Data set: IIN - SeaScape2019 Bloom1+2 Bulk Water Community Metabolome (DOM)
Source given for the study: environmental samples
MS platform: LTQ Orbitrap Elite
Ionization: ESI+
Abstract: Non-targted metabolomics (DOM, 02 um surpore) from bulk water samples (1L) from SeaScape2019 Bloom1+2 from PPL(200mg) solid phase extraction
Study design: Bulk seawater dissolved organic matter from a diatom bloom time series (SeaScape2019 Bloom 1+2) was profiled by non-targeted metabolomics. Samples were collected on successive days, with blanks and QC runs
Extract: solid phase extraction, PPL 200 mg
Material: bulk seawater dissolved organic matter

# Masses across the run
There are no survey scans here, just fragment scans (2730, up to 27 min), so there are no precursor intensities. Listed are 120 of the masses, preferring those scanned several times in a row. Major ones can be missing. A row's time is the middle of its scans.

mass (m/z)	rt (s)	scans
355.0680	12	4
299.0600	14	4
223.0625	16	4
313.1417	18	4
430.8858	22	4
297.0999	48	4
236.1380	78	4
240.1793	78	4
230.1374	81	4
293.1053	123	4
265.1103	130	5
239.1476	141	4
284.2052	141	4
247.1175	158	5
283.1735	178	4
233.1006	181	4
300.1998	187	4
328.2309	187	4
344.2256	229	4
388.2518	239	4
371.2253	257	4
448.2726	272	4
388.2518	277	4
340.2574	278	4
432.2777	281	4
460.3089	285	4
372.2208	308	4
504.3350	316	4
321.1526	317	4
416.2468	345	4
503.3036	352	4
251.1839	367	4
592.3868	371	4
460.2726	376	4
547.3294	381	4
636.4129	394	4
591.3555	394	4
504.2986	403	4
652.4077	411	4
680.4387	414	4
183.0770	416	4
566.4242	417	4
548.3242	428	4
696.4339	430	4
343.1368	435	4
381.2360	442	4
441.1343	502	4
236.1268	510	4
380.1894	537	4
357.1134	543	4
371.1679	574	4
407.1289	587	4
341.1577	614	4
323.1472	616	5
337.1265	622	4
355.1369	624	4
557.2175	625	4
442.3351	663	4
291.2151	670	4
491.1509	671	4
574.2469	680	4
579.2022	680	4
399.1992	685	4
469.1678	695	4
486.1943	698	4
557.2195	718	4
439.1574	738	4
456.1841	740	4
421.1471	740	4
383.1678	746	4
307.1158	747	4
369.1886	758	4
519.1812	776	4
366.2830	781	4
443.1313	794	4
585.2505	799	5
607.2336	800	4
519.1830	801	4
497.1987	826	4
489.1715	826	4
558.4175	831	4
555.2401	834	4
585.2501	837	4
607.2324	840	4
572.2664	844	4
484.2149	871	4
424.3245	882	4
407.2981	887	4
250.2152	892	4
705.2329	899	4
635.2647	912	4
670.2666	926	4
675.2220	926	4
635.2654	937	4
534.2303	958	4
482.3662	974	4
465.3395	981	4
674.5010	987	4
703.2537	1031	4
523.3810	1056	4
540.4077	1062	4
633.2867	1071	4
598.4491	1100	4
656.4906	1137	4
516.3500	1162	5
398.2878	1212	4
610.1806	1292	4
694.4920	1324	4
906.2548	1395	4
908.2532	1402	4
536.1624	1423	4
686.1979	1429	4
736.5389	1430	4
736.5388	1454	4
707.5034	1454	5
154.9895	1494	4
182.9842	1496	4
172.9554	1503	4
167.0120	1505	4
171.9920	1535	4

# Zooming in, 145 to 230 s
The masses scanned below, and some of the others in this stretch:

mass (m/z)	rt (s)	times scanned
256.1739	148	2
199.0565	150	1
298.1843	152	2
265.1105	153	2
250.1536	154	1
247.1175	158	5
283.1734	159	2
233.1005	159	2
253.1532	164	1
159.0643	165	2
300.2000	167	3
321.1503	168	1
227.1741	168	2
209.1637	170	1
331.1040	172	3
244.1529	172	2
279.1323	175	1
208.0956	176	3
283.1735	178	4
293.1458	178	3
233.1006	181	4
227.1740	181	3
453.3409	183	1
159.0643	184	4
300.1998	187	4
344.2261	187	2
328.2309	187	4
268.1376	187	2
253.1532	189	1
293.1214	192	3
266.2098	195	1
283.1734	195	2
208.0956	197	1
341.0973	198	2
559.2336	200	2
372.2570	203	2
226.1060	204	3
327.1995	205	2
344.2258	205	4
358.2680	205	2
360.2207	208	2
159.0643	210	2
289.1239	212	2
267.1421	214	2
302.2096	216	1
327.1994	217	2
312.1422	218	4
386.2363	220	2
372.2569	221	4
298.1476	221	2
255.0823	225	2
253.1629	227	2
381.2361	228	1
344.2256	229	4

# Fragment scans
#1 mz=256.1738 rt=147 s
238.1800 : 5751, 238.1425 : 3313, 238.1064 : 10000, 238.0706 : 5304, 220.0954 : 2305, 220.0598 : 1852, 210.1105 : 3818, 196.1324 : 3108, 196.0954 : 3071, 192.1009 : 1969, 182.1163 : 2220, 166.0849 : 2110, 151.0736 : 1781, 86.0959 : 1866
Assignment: Ion formula probably C10H26NO6+. Another ion of the same compound would help confirm this.

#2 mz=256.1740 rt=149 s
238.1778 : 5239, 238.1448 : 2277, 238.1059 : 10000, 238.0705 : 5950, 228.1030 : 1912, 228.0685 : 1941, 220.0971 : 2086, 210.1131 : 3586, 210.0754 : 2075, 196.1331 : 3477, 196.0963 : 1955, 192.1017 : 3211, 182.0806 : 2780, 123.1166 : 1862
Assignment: Small ions: 123.1166 C9H15+.

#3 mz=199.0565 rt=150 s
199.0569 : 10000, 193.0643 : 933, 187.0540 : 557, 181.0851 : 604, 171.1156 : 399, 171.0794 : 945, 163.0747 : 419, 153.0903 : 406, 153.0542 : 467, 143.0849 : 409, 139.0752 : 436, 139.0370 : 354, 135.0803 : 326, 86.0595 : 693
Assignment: Neutral losses: C2H4O2 to 139.0370.

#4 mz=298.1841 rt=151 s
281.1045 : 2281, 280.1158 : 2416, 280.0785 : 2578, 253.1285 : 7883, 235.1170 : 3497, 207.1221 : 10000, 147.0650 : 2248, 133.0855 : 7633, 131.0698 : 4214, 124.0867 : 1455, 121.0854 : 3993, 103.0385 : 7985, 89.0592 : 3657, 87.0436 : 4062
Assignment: C12H28NO7+; most likely C12H24O7 as [M+NH4]+. No structure assigned. (p = 0.79).
Annotated peaks: 235.1170 C10H19O6+; 207.1221 C9H19O5+ loss of C3H9NO2; 147.0650 C6H11O4+; 133.0855 C6H13O3+ loss of C6H15NO4; 131.0698 C6H11O3+; 121.0854 C5H13O3+ loss of C7H15NO4; 103.0385 C4H7O3+; 89.0592 C4H9O2+; 87.0436 C4H7O2+
Ranked candidates for C12H24O7 [M+NH4]+: 26% CCOC(=O)COCCOCCOCCOCCO; 74% something else

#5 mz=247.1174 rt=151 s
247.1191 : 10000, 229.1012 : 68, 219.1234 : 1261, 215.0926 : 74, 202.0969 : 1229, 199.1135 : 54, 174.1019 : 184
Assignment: C12H15N4O2+; most likely C12H14N4O2 as [M+H]+. No structure assigned. (p = 0.75).
Annotated peaks: 247.1191 precursor; 219.1234 C11H15N4O+ loss of CO; 215.0926 C11H11N4O+ loss of CH4O; 202.0969 C11H12N3O+ loss of CH3NO; 174.1019 C10H12N3+ loss of C2H3NO2

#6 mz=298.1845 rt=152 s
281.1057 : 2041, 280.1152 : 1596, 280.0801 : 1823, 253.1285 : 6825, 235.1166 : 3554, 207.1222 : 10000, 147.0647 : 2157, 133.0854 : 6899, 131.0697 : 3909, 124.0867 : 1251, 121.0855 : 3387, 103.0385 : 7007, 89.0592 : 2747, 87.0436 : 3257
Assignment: C12H28NO7+; most likely C12H24O7 as [M+NH4]+. No structure assigned. (p = 0.78).
Annotated peaks: 235.1166 C10H19O6+; 207.1222 C9H19O5+ loss of C3H9NO2; 147.0647 C6H11O4+; 133.0854 C6H13O3+ loss of C6H15NO4; 131.0697 C6H11O3+; 121.0855 C5H13O3+ loss of C7H15NO4; 103.0385 C4H7O3+; 89.0592 C4H9O2+; 87.0436 C4H7O2+
Ranked candidates for C12H24O7 [M+NH4]+: 26% CCOC(=O)COCCOCCOCCOCCO; 74% something else

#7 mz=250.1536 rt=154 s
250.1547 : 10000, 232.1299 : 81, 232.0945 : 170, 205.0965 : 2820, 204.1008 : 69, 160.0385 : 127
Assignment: Ion formula probably C13H20N3O2+. (p = 0.64).
Annotated peaks: 250.1547 precursor; 205.0965 C11H13N2O2+ loss of C2H7N

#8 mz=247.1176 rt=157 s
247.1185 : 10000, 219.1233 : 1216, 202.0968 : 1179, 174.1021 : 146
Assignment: C12H15N4O2+; most likely C12H14N4O2 as [M+H]+. No structure assigned. (p = 0.76).
Annotated peaks: 247.1185 precursor; 219.1233 C11H15N4O+ loss of CO; 202.0968 C11H12N3O+ loss of CH3NO; 174.1021 C10H12N3+ loss of C2H3NO2

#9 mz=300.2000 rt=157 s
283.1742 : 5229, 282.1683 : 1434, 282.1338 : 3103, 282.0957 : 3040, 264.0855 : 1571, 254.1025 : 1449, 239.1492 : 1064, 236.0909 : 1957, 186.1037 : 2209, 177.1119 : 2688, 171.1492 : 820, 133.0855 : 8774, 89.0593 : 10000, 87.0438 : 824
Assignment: Neutral losses: NH3 to 283.1742. Small ions: 89.0593 C4H9O2+, 87.0438 C4H7O2+. Commonly read as 89.0593 (polyethylene glycol unit), though other structures fit.

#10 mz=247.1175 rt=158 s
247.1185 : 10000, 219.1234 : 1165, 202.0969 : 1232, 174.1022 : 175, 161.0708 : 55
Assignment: C12H15N4O2+; most likely C12H14N4O2 as [M+H]+. No structure assigned. (p = 0.76).
Annotated peaks: 247.1185 precursor; 219.1234 C11H15N4O+ loss of CO; 202.0969 C11H12N3O+ loss of CH3NO; 174.1022 C10H12N3+ loss of C2H3NO2; 161.0708 C9H9N2O+ loss of C3H6N2O

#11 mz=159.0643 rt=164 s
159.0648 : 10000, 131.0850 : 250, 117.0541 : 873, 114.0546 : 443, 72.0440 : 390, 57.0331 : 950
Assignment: Composition C7H11O4+; not identified further. (p = 1.00).
Annotated peaks: 159.0648 precursor; 117.0541 C5H9O3+ loss of C2H2O; 57.0331 C3H5O+ loss of C4H6O3

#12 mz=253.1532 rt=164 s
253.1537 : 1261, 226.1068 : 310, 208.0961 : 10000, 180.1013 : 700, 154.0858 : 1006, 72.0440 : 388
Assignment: C13H21N2O3+; most likely C13H20N2O3 as [M+H]+. No structure assigned. (p = 0.76).
Annotated peaks: 253.1537 precursor; 208.0961 C11H14NO3+ loss of C2H7N; 180.1013 C10H14NO2+ loss of C3H7NO; 154.0858 C8H12NO2+ loss of C5H9NO
Ranked candidates for C13H20N2O3 [M+H]+: 6% COc1ccc(OC(=O)N(C)C)c(CN(C)C)c1; 4% COc1ccc(CN(C)C)c(OC(=O)N(C)C)c1; 90% something else

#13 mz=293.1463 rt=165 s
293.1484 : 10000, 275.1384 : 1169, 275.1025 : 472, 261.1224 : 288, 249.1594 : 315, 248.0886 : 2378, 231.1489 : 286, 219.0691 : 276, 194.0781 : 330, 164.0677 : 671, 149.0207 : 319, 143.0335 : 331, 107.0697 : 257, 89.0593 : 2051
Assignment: Ion formula probably C15H21N2O4+. (p = 0.74).
Annotated peaks: 293.1484 precursor; 275.1384 C15H19N2O3+ loss of H2O; 261.1224 C14H17N2O3+ loss of CH4O; 249.1594 C14H21N2O2+ loss of CO2; 231.1489 C14H19N2O+ loss of CH2O3; 143.0335 C6H7O4+ loss of C9H14N2; 107.0697 C4H11O3+ loss of C11H10N2O

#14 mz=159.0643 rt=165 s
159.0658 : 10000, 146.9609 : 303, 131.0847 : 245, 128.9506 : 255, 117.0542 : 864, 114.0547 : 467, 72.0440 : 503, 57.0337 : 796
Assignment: Composition C7H11O4+; not identified further.

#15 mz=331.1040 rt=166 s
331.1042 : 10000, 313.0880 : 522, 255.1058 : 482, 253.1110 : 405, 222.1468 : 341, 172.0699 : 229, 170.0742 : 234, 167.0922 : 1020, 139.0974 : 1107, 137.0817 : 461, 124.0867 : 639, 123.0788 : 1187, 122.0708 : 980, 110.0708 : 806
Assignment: Ion formula probably C15H20KN2O4+. Another ion of the same compound would help confirm this.

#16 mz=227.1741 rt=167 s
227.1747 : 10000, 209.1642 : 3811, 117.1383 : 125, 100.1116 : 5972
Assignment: Tentatively 1,8-diazacyclotetradecane-2,7-dione, O=C1CCCCC(=O)NCCCCCCN1 (C12H22N2O2, [M+H]+). (p = 0.65).
Annotated peaks: 227.1747 precursor; 209.1642 C12H21N2O+ loss of H2O; 100.1116 C6H14N+ loss of C6H9NO2
Ranked candidates for C12H22N2O2 [M+H]+: 65% 1,8-diazacyclotetradecane-2,7-dione, O=C1CCCCC(=O)NCCCCCCN1; 35% something else

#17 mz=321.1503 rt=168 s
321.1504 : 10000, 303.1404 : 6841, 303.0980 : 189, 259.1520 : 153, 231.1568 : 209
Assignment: Tentative formulas, best first: C18H25O3S+ 0.20. Neutral losses: H2O to 303.1404.

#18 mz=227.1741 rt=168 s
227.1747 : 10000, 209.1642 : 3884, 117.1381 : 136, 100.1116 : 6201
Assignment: Tentatively 1,8-diazacyclotetradecane-2,7-dione, O=C1CCCCC(=O)NCCCCCCN1 (C12H22N2O2, [M+H]+). (p = 0.65).
Annotated peaks: 227.1747 precursor; 209.1642 C12H21N2O+ loss of H2O; 100.1116 C6H14N+ loss of C6H9NO2
Ranked candidates for C12H22N2O2 [M+H]+: 65% 1,8-diazacyclotetradecane-2,7-dione, O=C1CCCCC(=O)NCCCCCCN1; 35% something else

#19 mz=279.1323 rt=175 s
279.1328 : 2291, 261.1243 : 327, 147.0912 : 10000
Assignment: [M+H]+ of C14H18N2O4, probably alpha-ribazole, Cc1cc2ncn(C3OC(CO)C(O)C3O)c2cc1C. (p = 0.79).
Annotated peaks: 279.1328 precursor; 147.0912 C9H11N2+ (piece *n1cnc2cc(C)c(C)cc21)
Ranked candidates for C14H18N2O4 [M+H]+: 79% alpha-ribazole, Cc1cc2ncn(C3OC(CO)C(O)C3O)c2cc1C; 21% something else

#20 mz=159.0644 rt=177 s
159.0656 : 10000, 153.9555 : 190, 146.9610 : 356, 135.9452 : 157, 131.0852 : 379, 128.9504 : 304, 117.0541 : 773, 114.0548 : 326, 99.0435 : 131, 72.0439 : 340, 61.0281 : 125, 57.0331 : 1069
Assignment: Ion formula probably C7H11O4+. (p = 0.77).
Annotated peaks: 159.0656 precursor; 117.0541 C5H9O3+ loss of C2H2O; 99.0435 C5H7O2+ loss of C2H4O2; 61.0281 C2H5O2+ loss of C5H6O2; 57.0331 C3H5O+ loss of C4H6O3
Ranked candidates: 7% Glyceryl diacetate, CC(=O)OCC(CO)OC(C)=O as [M+H-H2O]+; 5% 2-acetyloxyprop-1-enyl acetate, CC(=O)OC=C(C)OC(C)=O as [M+H]+; 4% (3-acetyloxy-2-hydroxypropyl) acetate, CC(=O)OCC(O)COC(C)=O as [M+H-H2O]+; 84% something else

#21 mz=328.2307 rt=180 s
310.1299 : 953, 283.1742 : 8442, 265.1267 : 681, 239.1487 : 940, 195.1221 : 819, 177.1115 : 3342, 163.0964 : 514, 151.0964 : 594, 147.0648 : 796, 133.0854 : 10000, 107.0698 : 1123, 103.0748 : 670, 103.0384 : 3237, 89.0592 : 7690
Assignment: Tentatively CCOCCOCCOCCOCCOCCOCCO (C14H30O7, [M+NH4]+). (p = 0.59). Class: Organooxygen compounds.
Annotated peaks: 283.1742 C12H27O7+ loss of C2H7N; 239.1487 C10H23O6+ loss of C4H11NO; 195.1221 C8H19O5+ loss of C6H15NO2; 177.1115 C8H17O4+; 163.0964 C7H15O4+; 151.0964 C6H15O4+ loss of C8H19NO3; 147.0648 C6H11O4+; 133.0854 C6H13O3+; 107.0698 C4H11O3+; 103.0748 C5H11O2+; 103.0384 C4H7O3+; 89.0592 C4H9O2+
Ranked candidates for C14H30O7 [M+NH4]+: 59% CCOCCOCCOCCOCCOCCOCCO; 41% something else

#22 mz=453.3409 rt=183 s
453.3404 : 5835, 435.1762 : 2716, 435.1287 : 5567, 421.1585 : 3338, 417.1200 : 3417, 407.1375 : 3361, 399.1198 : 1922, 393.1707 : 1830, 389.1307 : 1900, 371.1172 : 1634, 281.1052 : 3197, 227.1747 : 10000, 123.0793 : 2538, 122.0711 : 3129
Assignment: Ion formula probably C24H45N4O4+. A better scan would help confirm this.

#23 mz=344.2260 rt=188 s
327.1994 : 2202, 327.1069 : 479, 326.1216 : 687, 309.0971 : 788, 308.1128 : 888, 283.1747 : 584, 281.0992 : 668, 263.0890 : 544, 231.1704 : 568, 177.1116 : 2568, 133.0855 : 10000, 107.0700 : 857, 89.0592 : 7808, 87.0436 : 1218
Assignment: [M+NH4]+ of C14H30O8; probably heptaethylene glycol, OCCOCCOCCOCCOCCOCCOCCO or a near isomer. (p = 0.87).
Annotated peaks: 327.1994 C14H31O8+ loss of NH3; 283.1747 C12H27O7+ loss of C2H7NO; 177.1116 C8H17O4+; 133.0855 C6H13O3+; 107.0700 C4H11O3+; 89.0592 C4H9O2+; 87.0436 C4H7O2+
Ranked candidates for C14H30O8 [M+NH4]+: 14% heptaethylene glycol, OCCOCCOCCOCCOCCOCCOCCO; 86% something else

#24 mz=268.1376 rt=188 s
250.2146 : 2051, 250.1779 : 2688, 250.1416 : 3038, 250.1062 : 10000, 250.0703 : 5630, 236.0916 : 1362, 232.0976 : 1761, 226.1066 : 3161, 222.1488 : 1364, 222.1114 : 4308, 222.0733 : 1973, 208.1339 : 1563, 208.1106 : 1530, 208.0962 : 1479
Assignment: Ion formula probably C10H22NO7+. Another ion of the same compound would help confirm this.

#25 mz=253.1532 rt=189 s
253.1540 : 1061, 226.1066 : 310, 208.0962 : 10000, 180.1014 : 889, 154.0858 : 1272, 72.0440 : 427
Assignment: C13H21N2O3+; most likely C13H20N2O3 as [M+H]+. No structure assigned. (p = 0.76).
Annotated peaks: 253.1540 precursor; 208.0962 C11H14NO3+ loss of C2H7N; 180.1014 C10H14NO2+ loss of C3H7NO; 154.0858 C8H12NO2+ loss of C5H9NO; 72.0440 C3H6NO+ loss of C10H15NO2
Ranked candidates for C13H20N2O3 [M+H]+: 6% COc1ccc(OC(=O)N(C)C)c(CN(C)C)c1; 4% COc1ccc(CN(C)C)c(OC(=O)N(C)C)c1; 90% something else

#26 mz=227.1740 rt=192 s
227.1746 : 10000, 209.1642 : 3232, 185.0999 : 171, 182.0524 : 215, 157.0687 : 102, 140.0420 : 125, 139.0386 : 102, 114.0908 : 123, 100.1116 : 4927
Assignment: Tentatively 1,8-diazacyclotetradecane-2,7-dione, O=C1CCCCC(=O)NCCCCCCN1 (C12H22N2O2, [M+H]+). (p = 0.63).
Annotated peaks: 227.1746 precursor; 209.1642 C12H21N2O+ loss of H2O; 100.1116 C6H14N+ loss of C6H9NO2
Ranked candidates for C12H22N2O2 [M+H]+: 63% 1,8-diazacyclotetradecane-2,7-dione, O=C1CCCCC(=O)NCCCCCCN1; 37% something else

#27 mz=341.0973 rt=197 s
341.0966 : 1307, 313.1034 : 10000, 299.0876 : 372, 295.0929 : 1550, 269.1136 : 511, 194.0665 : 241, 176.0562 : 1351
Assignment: Tentatively Nc1nc2ncc(CN(C=O)c3ccc(C(=O)O)cc3)nc2c(=O)[nH]1 (C15H12N6O4, [M+H]+). (p = 0.56).
Annotated peaks: 341.0966 precursor; 313.1034 C14H13N6O3+ loss of CO; 295.0929 C14H11N6O2+ loss of CH2O2; 269.1136 C13H13N6O+ loss of C2O3; 176.0562 C7H6N5O+ loss of C8H7NO3
Ranked candidates for C15H12N6O4 [M+H]+: 56% Nc1nc2ncc(CN(C=O)c3ccc(C(=O)O)cc3)nc2c(=O)[nH]1; 5% Nc1nc2ncc(CNc3ccc(C(=O)C(=O)O)cc3)nc2c(=O)[nH]1; 39% something else

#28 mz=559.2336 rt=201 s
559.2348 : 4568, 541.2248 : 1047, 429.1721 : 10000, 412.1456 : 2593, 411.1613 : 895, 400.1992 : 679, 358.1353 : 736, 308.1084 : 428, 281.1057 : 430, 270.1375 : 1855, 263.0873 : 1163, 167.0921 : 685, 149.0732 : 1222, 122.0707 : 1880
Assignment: C23H39N6O6S2+; most likely C23H38N6O6S2 as [M+H]+. No structure assigned. (p = 0.81).
Annotated peaks: 559.2348 precursor; 541.2248 C23H37N6O5S2+ loss of H2O; 429.1721 C17H29N6O3S2+ loss of C6H10O3; 412.1456 C17H26N5O3S2+ loss of C6H13NO3; 400.1992 C17H30N5O4S+ loss of C6H9NO2S; 358.1353 C14H24N5O2S2+; 308.1084 C11H22N3O3S2+; 270.1375 C11H20N5OS+; 167.0921 C7H11N4O+; 149.0732 C5H13N2OS+; 122.0707 C6H8N3+
Ranked candidates for C23H38N6O6S2 [M+H]+: 10% CC(=C(CCO)SSCCNC(=O)CCNC(=O)C(O)C(C)(C)CO)N(C=O)Cc1cnc(C)nc1N (in silico); 90% something else

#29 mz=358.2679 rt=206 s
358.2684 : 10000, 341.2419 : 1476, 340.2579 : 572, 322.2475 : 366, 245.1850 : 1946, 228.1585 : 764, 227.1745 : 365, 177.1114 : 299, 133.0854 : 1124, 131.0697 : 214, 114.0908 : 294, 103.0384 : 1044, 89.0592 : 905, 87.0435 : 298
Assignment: [M+H]+ of C18H35N3O4, probably 6-[6-(6-aminohexanoylamino)hexanoylamino]hexanoic acid, NCCCCCC(=O)NCCCCCC(=O)NCCCCCC(=O)O. (p = 0.71).
Annotated peaks: 358.2684 precursor; 341.2419 C18H33N2O4+ loss of NH3; 340.2579 C18H34N3O3+ loss of H2O; 322.2475 C18H32N3O2+ loss of 2 H2O; 245.1850 C12H25N2O3+ (piece *NCCCCCC(=O)NCCCCCC(=O)O); 228.1585 C12H22NO3+ (piece *CCCCCC(=O)NCCCCCC(=O)O); 227.1745 C12H23N2O2+ (piece *C(=O)CCCCCNC(=O)CCCCCN); 131.0697 C6H11O3+; 114.0908 C6H12NO+ (piece *C(=O)CCCCCN); 103.0384 C4H7O3+; 87.0435 C4H7O2+ (piece *CCCC(=O)O)
Ranked candidates for C18H35N3O4 [M+H]+: 71% 6-[6-(6-aminohexanoylamino)hexanoylamino]hexanoic acid, NCCCCCC(=O)NCCCCCC(=O)NCCCCCC(=O)O; 29% something else

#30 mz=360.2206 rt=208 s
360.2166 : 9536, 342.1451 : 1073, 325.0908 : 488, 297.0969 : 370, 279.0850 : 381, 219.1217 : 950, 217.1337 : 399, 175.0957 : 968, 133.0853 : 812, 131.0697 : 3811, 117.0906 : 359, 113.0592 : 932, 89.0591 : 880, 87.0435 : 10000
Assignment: Small ions: 133.0853 C6H13O3+, 131.0697 C6H11O3+, 113.0592 C6H9O2+, 89.0591 C4H9O2+, 87.0435 C4H7O2+.

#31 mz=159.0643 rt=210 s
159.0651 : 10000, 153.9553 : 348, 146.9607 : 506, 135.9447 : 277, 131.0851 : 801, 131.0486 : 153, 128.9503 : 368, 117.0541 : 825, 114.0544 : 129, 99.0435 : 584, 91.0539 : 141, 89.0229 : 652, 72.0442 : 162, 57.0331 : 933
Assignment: C7H11O4+; most likely C7H10O4 as [M+H]+. No structure assigned. (p = 0.72).
Annotated peaks: 159.0651 precursor; 117.0541 C5H9O3+ loss of C2H2O; 99.0435 C5H7O2+ loss of C2H4O2; 89.0229 C3H5O3+ loss of C4H6O; 57.0331 C3H5O+ loss of C4H6O3
Ranked candidates: 7% Glyceryl diacetate, CC(=O)OCC(CO)OC(C)=O as [M+H-H2O]+; 5% 2-acetyloxyprop-1-enyl acetate, CC(=O)OC=C(C)OC(C)=O as [M+H]+; 4% (3-acetyloxy-2-hydroxypropyl) acetate, CC(=O)OCC(O)COC(C)=O as [M+H-H2O]+; 84% something else

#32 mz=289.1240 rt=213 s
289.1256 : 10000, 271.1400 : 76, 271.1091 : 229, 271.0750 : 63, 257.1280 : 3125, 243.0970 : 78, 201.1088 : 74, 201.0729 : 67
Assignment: Composition C11H22NaO7+; not identified further. Another ion of the same compound would help confirm this.

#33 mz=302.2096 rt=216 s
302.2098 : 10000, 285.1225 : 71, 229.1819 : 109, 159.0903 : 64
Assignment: Ion formula probably C19H28NO2+.

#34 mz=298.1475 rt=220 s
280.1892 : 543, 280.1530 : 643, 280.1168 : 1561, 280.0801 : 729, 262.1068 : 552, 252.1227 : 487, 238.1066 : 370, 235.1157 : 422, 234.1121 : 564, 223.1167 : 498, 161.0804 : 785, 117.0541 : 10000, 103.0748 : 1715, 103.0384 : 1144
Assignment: Tentatively COC(=O)COCCOCCOCCOCC(=O)O (C11H20O8, [M+NH4]+). (p = 0.54).
Annotated peaks: 235.1157 C10H19O6+ loss of CH5NO2; 223.1167 C9H19O6+ loss of C2H5NO2; 161.0804 C7H13O4+ loss of C4H11NO4; 117.0541 C5H9O3+ loss of C6H15NO5; 103.0748 C5H11O2+ loss of C6H13NO6; 103.0384 C4H7O3+ loss of C7H17NO5
Ranked candidates for C11H20O8 [M+NH4]+: 54% COC(=O)COCCOCCOCCOCC(=O)O; 46% something else

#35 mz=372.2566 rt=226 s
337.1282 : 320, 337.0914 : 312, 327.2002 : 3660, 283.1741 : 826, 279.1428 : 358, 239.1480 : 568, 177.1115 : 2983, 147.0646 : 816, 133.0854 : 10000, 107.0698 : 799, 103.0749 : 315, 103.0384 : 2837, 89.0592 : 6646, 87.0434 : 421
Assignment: C16H38NO8+; most likely C16H34O8 as [M+NH4]+. No structure assigned. (p = 0.84).
Annotated peaks: 327.2002 C14H31O8+ loss of C2H7N; 283.1741 C12H27O7+ loss of C4H11NO; 239.1480 C10H23O6+ loss of C6H15NO2; 177.1115 C8H17O4+; 147.0646 C6H11O4+; 133.0854 C6H13O3+; 107.0698 C4H11O3+; 103.0384 C4H7O3+; 89.0592 C4H9O2+; 87.0434 C4H7O2+

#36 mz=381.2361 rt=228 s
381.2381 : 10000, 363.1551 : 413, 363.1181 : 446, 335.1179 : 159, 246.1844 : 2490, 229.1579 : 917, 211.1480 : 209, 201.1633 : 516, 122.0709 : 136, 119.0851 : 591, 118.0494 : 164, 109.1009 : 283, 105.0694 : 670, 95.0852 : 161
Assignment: Tentative formulas, best first: C20H33N2O5+ 0.93. The first would be C20H32N2O5 as [M+H]+. Under C20H33N2O5+: assigned ions: 246.1844 C16H24NO+, 229.1579 C16H21O+, 201.1633 C15H21+, 119.0851 C9H11+, 118.0494 C4H8NO3+, 109.1009 C8H13+, 105.0694 C8H9+, 95.0852 C7H11+.

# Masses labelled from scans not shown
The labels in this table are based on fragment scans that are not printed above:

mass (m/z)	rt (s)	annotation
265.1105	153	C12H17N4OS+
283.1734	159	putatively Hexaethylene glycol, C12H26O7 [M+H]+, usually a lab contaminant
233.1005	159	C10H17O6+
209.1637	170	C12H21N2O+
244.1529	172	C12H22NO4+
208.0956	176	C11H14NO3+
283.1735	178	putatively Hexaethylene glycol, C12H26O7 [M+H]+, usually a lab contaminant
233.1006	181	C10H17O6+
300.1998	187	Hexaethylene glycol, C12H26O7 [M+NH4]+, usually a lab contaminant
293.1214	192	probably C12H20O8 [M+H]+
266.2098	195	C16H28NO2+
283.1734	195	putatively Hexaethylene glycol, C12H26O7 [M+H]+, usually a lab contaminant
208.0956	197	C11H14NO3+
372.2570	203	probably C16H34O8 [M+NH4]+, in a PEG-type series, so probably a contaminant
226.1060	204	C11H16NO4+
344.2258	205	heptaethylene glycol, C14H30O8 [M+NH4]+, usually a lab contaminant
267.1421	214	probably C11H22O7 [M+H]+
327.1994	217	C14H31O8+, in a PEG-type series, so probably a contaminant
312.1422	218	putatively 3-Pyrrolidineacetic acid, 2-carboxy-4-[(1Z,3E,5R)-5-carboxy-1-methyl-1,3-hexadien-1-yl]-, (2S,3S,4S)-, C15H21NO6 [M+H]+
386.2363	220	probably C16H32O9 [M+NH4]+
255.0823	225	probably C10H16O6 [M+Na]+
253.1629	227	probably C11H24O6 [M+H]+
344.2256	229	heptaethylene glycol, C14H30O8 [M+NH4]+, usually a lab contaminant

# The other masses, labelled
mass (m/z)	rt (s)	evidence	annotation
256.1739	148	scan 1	tentatively C10H26NO6+, in a PEG-type series, so probably a contaminant
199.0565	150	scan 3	no label
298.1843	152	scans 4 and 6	probably C12H24O7 [M+NH4]+
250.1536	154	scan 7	tentatively C13H20N3O2+
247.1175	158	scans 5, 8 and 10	probably C12H14N4O2 [M+H]+
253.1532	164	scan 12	probably C13H20N2O3 [M+H]+
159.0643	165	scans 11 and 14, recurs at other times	C7H11O4+ (perhaps background, or a peak's tail)
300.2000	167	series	probably an ethoxylated polymer, one of a series 44.026 Da apart in neutral mass
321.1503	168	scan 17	no label
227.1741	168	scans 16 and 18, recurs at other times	tentatively 1,8-diazacyclotetradecane-2,7-dione, C12H22N2O2 [M+H]+, usually a lab contaminant (perhaps background, or a peak's tail)
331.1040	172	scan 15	tentatively C15H20KN2O4+
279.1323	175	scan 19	likely alpha-ribazole, C14H18N2O4 [M+H]+
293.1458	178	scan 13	tentatively C15H21N2O4+
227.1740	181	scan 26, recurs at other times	tentatively 1,8-diazacyclotetradecane-2,7-dione, C12H22N2O2 [M+H]+, usually a lab contaminant (perhaps background, or a peak's tail)
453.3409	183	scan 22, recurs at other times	tentatively C24H45N4O4+ (perhaps background, or a peak's tail)
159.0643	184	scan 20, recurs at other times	tentatively C7H11O4+ (perhaps background, or a peak's tail)
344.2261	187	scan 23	likely heptaethylene glycol or an isomer, C14H30O8 [M+NH4]+, usually a lab contaminant
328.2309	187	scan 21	tentatively CCOCCOCCOCCOCCOCCOCCO, C14H30O7 [M+NH4]+, usually a lab contaminant
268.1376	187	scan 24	tentatively C10H22NO7+
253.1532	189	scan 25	probably C13H20N2O3 [M+H]+
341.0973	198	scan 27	tentatively Nc1nc2ncc(CN(C=O)c3ccc(C(=O)O)cc3)nc2c(=O)[nH]1, C15H12N6O4 [M+H]+
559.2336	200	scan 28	probably C23H38N6O6S2 [M+H]+
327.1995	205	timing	probably [M+H]+ of the molecule that gives 344.2258 (heptaethylene glycol), usually a lab contaminant
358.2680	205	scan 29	likely 6-[6-(6-aminohexanoylamino)hexanoylamino]hexanoic acid, C18H35N3O4 [M+H]+, usually a lab contaminant
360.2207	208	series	probably an ethoxylated polymer, one of a series 44.026 Da apart in neutral mass
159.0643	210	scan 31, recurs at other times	probably C7H10O4 [M+H]+ (perhaps background, or a peak's tail)
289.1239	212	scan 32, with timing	probably [M+Na]+ of the molecule that gives 267.1421 (C11H22O7)
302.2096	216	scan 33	tentatively C19H28NO2+
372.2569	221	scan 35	probably C16H34O8 [M+NH4]+, in a PEG-type series, so probably a contaminant
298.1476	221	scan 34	tentatively COC(=O)COCCOCCOCCOCC(=O)O, C11H20O8 [M+NH4]+, usually a lab contaminant
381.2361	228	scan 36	no label

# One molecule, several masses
- At 205 s, 2 masses probably come from one molecule, heptaethylene glycol (C14H30O8), usually a lab contaminant: 344.2258 [M+NH4]+ and 327.1995 [M+H]+.
- At 214 s, 2 masses probably come from one molecule, C11H22O7: 267.1421 [M+H]+ and 289.1239 [M+Na]+.